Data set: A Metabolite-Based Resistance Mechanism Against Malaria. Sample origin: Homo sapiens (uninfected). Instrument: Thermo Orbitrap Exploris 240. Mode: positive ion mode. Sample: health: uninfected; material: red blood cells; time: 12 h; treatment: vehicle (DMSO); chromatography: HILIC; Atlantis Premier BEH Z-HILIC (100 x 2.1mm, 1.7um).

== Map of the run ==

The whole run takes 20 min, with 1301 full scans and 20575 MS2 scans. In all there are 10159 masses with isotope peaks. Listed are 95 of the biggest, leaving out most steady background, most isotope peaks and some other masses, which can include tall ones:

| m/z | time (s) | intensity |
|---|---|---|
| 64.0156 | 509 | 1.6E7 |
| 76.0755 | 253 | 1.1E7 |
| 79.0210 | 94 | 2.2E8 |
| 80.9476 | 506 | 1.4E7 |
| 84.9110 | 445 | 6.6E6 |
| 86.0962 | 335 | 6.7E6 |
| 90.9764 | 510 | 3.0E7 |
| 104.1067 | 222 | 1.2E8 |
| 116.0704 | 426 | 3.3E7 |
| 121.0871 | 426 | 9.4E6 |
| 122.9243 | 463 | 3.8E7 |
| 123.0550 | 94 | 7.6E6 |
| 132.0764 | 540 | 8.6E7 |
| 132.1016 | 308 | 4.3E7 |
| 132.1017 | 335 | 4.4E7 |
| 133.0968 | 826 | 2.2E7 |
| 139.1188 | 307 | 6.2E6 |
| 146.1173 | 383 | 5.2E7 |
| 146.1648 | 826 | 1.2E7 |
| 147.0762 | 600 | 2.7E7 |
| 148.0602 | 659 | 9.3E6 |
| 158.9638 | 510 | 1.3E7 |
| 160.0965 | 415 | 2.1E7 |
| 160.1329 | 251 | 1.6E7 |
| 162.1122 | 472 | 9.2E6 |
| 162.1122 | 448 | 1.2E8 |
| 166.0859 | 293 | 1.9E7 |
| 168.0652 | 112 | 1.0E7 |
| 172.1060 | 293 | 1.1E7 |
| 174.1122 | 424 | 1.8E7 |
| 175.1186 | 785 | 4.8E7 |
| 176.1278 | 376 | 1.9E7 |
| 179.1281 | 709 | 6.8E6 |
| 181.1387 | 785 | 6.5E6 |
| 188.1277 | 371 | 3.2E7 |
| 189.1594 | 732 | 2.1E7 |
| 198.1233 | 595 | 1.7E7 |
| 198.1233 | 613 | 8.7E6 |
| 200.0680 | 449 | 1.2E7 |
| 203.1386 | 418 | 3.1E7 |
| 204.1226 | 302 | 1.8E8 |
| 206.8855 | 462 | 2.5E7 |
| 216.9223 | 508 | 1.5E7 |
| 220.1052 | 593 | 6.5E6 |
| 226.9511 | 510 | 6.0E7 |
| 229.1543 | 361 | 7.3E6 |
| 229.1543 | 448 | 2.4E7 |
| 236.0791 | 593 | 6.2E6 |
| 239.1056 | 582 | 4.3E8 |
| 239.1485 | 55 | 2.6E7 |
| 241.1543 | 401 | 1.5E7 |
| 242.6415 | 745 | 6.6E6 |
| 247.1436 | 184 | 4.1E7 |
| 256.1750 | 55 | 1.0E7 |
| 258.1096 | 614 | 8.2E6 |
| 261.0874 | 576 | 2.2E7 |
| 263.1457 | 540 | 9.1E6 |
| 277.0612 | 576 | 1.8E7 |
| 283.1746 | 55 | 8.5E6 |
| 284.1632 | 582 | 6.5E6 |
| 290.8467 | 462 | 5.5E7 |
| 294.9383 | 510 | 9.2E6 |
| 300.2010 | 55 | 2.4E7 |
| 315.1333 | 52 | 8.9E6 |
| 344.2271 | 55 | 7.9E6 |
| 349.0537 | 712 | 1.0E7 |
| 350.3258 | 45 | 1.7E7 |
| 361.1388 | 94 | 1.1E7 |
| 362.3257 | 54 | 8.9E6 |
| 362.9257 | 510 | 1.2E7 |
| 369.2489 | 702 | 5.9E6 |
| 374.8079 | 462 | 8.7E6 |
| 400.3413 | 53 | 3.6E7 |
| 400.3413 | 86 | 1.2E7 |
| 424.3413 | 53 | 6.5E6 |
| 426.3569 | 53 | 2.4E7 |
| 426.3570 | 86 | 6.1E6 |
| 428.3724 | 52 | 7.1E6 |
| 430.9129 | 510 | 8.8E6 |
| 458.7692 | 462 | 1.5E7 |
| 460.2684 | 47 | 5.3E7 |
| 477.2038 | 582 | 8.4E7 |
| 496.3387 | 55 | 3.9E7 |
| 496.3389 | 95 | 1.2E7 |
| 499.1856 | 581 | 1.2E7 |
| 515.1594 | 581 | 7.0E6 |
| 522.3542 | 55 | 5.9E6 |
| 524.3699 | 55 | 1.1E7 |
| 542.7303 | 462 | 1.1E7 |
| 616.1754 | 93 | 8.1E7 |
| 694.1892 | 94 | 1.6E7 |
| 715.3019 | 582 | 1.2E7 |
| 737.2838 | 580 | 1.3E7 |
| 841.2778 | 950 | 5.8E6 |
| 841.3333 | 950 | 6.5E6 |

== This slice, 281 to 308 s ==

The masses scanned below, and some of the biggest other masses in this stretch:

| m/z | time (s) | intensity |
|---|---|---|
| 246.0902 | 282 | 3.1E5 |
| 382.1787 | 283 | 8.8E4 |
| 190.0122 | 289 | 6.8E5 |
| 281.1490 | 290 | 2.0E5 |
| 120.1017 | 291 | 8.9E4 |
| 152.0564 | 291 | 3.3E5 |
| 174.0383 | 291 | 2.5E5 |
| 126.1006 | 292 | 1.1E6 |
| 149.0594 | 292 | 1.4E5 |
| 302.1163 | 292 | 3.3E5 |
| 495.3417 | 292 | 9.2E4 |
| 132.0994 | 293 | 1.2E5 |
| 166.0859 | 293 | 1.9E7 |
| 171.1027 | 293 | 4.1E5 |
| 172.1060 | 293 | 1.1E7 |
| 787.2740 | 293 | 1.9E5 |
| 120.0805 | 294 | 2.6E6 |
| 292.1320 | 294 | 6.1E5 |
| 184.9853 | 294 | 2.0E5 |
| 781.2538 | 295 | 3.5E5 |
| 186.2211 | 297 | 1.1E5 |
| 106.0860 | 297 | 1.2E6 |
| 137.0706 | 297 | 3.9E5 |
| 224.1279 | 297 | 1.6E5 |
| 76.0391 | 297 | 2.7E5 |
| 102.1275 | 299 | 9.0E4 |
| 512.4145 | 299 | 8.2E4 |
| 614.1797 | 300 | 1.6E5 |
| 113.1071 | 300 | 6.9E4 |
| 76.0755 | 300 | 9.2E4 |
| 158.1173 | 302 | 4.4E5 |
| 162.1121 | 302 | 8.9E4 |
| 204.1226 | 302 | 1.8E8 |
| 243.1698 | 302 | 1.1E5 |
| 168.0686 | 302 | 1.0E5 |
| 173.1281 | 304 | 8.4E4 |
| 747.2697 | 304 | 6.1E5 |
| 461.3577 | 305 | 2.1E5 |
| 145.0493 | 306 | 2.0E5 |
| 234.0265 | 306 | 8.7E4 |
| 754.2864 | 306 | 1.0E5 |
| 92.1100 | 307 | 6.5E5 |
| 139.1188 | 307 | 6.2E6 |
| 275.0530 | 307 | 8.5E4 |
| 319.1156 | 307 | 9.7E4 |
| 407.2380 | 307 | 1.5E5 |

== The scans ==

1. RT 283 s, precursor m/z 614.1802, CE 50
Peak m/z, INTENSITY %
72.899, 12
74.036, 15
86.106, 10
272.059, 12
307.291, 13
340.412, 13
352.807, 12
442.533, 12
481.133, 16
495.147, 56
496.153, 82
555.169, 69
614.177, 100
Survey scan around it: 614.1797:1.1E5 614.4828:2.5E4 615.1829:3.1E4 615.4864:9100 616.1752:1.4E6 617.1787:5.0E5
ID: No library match. Formula candidates: C30H34ClN3O7P+ 0.12.

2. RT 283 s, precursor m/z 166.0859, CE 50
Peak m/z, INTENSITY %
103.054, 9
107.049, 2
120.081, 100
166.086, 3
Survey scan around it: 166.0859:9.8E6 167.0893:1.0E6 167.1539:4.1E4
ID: Level 2: Phenylalanine | C9H11NO2 | [M+H]+ | NC(Cc1ccccc1)C(=O)O Stereochemistry is not determined.
Annotated peaks: 103.054: C8H7+ loss of CH5NO2 | 107.049: C7H7O+ loss of C2H5NO | 120.081: C8H10N+ loss of CH2O2 | 166.086: precursor

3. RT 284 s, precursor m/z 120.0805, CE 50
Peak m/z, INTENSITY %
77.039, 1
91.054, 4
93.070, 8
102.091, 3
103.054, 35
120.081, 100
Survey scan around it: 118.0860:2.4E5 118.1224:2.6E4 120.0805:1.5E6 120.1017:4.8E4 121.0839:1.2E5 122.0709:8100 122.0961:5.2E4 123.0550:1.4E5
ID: Elutes with scan 2, whose fragments include this mass, so it may be a piece broken off in the ion source. Going by this scan only: Ion formula C8H10N+; adduct and structure open. Possibly formed in the source. (p = 1.00).
Annotated peaks: 91.054: C7H7+ loss of CH3N | 93.070: C7H9+ loss of HCN | 103.054: C8H7+ loss of NH3 | 120.081: precursor

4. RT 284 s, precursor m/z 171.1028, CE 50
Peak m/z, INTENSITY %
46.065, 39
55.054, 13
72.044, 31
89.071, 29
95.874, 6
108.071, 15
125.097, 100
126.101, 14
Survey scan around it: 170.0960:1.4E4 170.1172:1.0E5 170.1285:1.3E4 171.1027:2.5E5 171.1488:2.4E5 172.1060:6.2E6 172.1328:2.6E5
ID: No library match. No confident formula. Losses from the precursor: CH2O2 to 125.097. Fragments with one fitting formula: 55.054 C4H7+. The spectrum may be mixed.

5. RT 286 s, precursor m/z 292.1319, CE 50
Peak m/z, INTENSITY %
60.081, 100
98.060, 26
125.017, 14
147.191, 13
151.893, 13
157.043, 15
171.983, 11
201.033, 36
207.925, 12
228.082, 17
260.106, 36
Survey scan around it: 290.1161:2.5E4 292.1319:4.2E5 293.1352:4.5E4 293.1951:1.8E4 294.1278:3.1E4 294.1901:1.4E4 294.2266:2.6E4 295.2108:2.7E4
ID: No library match. Formula candidates: C11H22N3O4S+ 0.47; C19H18NO2+ 0.09. Losses from the precursor: CH4O to 260.106. Fragments with one fitting formula: 98.060 C5H8NO+, 60.081 C3H10N+.

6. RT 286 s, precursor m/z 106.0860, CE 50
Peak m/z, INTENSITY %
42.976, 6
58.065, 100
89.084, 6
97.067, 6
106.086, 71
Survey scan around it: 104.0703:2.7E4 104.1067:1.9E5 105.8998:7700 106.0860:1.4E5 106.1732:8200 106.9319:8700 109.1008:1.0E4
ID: Likely formula C4H11NO2 ([M+H]+, ion C4H12NO2+). (p = 0.83).
Annotated peaks: 58.065: C3H8N+ loss of CH4O2 | 106.086: precursor
Candidates for C4H8O2 [M+NH4]+, with the chance of each: 4-Hydroxy-2-butanone, CC(=O)CCO (0.13) | something else (0.87)

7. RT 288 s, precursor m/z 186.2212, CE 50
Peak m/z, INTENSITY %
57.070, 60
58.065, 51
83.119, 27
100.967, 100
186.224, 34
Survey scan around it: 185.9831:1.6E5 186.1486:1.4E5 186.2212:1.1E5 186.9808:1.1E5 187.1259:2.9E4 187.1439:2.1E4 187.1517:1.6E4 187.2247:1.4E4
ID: Ion formula C12H28N+; adduct and structure open. The spectrum may be mixed.

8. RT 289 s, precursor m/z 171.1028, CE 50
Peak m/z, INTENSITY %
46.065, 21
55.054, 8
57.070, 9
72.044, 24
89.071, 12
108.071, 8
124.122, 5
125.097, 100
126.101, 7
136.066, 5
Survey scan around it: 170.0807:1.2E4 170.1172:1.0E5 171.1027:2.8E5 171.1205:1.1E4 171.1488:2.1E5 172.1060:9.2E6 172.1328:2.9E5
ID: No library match. No confident formula. Losses from the precursor: CH2O2 to 125.097. Fragments with one fitting formula: 57.070 C4H9+, 55.054 C4H7+.

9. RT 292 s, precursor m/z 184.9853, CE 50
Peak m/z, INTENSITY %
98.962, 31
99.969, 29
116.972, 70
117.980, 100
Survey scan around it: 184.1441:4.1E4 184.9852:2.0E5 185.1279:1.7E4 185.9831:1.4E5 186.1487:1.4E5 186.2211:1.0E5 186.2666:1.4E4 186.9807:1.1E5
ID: Likely inorganic or metal-containing ion. (p = 0.65)

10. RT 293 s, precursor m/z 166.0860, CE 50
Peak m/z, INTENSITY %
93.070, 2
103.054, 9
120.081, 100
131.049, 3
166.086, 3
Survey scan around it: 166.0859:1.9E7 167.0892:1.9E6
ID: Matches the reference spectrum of Phenylalanine. Formula C9H11NO2, ion [M+H]+, structure NC(Cc1ccccc1)C(=O)O.
Annotated peaks: 93.070: C7H9+ loss of C2H3NO2 | 103.054: C8H7+ loss of CH5NO2 | 120.081: C8H10N+ loss of CH2O2 | 131.049: C9H7O+ loss of H2O + NH3 | 166.086: precursor

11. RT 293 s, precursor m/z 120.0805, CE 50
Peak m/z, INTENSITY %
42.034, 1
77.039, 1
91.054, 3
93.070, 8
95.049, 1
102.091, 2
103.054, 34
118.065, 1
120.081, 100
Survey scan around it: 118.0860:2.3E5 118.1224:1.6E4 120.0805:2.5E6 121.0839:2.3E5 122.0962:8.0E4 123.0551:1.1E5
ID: Elutes with scan 2, whose fragments include this mass, so it may be a piece formed before the scan. Going by this scan only: Ion formula C8H10N+; adduct and structure open. Possibly formed in the source. (p = 1.00).
Annotated peaks: 42.034: C2H4N+ loss of C6H6 | 77.039: C6H5+ loss of C2H5N | 91.054: C7H7+ loss of CH3N | 93.070: C7H9+ loss of HCN | 103.054: C8H7+ loss of NH3 | 120.081: precursor

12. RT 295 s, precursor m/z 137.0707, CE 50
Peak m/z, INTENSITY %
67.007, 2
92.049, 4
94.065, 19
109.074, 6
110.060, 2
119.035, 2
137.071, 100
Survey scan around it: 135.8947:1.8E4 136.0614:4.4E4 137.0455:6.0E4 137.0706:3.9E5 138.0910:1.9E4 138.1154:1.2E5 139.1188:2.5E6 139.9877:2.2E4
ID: Ion formula C7H9N2O+; adduct and structure open. (p = 1.00).
Annotated peaks: 92.049: C6H6N+ loss of CH3NO | 94.065: C6H8N+ loss of HNCO | 110.060: C6H8NO+ loss of HCN | 137.071: precursor

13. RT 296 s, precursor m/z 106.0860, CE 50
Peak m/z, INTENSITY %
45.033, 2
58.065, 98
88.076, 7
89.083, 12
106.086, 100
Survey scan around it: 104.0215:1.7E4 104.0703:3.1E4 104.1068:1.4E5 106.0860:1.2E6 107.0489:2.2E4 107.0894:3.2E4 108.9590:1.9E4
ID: Likely formula C4H11NO2 ([M+H]+, ion C4H12NO2+). (p = 0.92).
Annotated peaks: 58.065: C3H8N+ loss of CH4O2 | 88.076: C4H10NO+ loss of H2O | 106.086: precursor
Candidates for C4H11NO2 [M+H]+, with the chance of each: 2-hydroxy-N,N-dimethylethanamine oxide, C[N+](C)([O-])CCO (0.49) | something else (0.51)

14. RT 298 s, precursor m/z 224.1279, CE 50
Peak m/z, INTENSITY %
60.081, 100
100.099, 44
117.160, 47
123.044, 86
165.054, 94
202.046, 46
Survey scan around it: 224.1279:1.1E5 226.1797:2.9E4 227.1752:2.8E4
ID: Ion formula C12H18NO3+; adduct and structure open. (p = 0.96).
Annotated peaks: 60.081: C3H10N+ loss of C9H8O3 | 123.044: C7H7O2+ loss of C5H11NO | 165.054: C9H9O3+ loss of C3H9N
Candidates for C12H18NO3 [M]+, with the chance of each: tyrosine betaine, C[N+](C)(C)C(Cc1ccc(O)cc1)C(=O)O (0.16) | something else (0.84)

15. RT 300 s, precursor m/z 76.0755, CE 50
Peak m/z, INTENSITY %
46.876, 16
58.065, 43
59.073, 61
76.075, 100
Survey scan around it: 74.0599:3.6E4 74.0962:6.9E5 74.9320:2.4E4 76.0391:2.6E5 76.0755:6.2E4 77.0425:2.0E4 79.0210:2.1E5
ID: C3H9NO, seen as [M+H]+; assigned to Trimethylamine N-oxide, C[N+](C)(C)[O-]. (p = 0.90) The spectrum may be mixed.
Annotated peaks: 58.065: C3H8N+ loss of H2O | 76.075: precursor
Candidates for C3H9NO [M+H]+, with the chance of each: Trimethylamine N-oxide, C[N+](C)(C)[O-] (0.90) | something else (0.10)

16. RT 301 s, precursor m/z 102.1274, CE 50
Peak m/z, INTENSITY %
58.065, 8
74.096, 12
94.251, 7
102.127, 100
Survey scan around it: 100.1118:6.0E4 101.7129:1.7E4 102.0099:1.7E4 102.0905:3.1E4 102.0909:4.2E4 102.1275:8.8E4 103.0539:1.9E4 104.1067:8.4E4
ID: Likely formula C6H15N ([M+H]+, ion C6H16N+). (p = 0.91) The spectrum may be mixed.
Annotated peaks: 58.065: C3H8N+ loss of C3H8 | 74.096: C4H12N+ loss of C2H4 | 102.127: precursor
Candidates for C6H15N [M+H]+, with the chance of each: Triethylamine, CCN(CC)CC (0.45) | something else (0.55)

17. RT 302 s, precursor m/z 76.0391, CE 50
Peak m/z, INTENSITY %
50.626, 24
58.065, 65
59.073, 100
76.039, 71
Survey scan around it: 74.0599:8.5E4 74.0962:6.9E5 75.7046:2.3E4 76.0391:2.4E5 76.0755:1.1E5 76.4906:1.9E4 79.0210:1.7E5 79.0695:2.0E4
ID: Ion formula C2H6NO2+; adduct and structure open. Much of the strong signal is not assigned to this ion.

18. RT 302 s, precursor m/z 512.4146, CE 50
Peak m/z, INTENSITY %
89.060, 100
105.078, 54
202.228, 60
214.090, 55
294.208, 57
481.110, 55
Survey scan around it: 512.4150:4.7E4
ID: Best ion formula, uncertain: C26H58NO8+. A better scan would help confirm this. Much of the strong signal is not assigned to this ion.

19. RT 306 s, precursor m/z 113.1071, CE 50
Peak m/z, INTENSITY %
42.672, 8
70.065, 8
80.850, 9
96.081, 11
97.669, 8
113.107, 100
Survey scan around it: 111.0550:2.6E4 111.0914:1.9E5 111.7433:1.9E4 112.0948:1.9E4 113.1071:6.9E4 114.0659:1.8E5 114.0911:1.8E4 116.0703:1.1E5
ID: Ion formula C6H13N2+; adduct and structure open.

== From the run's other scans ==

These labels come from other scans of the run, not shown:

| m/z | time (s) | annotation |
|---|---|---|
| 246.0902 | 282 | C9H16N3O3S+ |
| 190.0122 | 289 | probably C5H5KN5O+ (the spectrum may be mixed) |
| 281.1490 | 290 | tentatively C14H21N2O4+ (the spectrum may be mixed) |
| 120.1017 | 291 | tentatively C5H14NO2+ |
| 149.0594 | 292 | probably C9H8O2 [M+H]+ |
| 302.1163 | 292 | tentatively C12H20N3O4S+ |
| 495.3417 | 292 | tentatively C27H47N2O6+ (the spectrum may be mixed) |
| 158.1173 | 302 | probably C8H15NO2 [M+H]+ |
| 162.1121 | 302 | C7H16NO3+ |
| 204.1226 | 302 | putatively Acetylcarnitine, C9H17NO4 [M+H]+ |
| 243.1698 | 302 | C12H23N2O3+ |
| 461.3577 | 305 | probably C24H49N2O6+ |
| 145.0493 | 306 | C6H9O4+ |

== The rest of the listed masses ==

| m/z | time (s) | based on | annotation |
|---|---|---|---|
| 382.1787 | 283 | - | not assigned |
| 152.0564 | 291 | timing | probably [M+H]+ of the molecule that gives 190.0122 (C5H5N5O) |
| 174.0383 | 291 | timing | probably [M+Na]+ of the molecule that gives 190.0122 (C5H5N5O) |
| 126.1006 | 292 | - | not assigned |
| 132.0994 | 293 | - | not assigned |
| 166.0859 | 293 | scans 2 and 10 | putatively Phenylalanine, C9H11NO2 [M+H]+ |
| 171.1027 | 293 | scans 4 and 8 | not assigned |
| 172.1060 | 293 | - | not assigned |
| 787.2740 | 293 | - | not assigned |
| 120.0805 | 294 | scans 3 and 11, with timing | C8H10N+, probably an in-source fragment of the molecule that gives 166.0859 (putatively Phenylalanine) |
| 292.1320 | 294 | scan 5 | not assigned |
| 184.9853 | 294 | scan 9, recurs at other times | probably an inorganic or metal-containing ion (perhaps background, or a peak's tail) |
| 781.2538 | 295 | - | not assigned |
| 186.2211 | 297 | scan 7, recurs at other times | probably C12H28N+ (the spectrum may be mixed) (perhaps background, or a peak's tail) |
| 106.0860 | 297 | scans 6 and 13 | probably C4H11NO2 [M+H]+ |
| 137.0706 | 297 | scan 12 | C7H9N2O+ |
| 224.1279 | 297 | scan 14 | C12H18NO3+ |
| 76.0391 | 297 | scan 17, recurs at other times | probably C2H6NO2+ (the spectrum may be mixed) (perhaps background, or a peak's tail) |
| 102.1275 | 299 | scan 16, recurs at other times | probably C6H15N [M+H]+ (the spectrum may be mixed) (perhaps background, or a peak's tail) |
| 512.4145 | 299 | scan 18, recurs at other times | tentatively C26H58NO8+ (the spectrum may be mixed) (perhaps background, or a peak's tail) |
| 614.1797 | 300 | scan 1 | not assigned |
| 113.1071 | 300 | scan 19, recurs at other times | probably C6H13N2+ (perhaps background, or a peak's tail) |
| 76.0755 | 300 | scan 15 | Trimethylamine N-oxide, C3H9NO [M+H]+ (the spectrum may be mixed) |
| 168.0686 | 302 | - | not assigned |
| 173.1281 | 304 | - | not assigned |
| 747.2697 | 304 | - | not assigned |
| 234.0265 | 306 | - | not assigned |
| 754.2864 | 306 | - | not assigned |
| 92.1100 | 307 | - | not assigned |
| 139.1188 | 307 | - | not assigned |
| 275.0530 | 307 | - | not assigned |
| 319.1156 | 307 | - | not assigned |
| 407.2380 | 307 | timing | probably [2M+H]+ of the molecule that gives 204.1226 (putatively Acetylcarnitine) |

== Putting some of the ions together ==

- At 289 s, 3 masses probably come from one molecule, C5H5N5O: 190.0122 [M+K]+, 152.0564 [M+H]+ and 174.0383 [M+Na]+.
- At 293 s, 2 masses probably come from one molecule, putatively Phenylalanine (C9H11NO2): 166.0859 [M+H]+ and 120.0805 fragment.
- At 302 s, 2 masses probably come from one molecule, putatively Acetylcarnitine (C9H17NO4): 204.1226 [M+H]+ and 407.2380 [2M+H]+.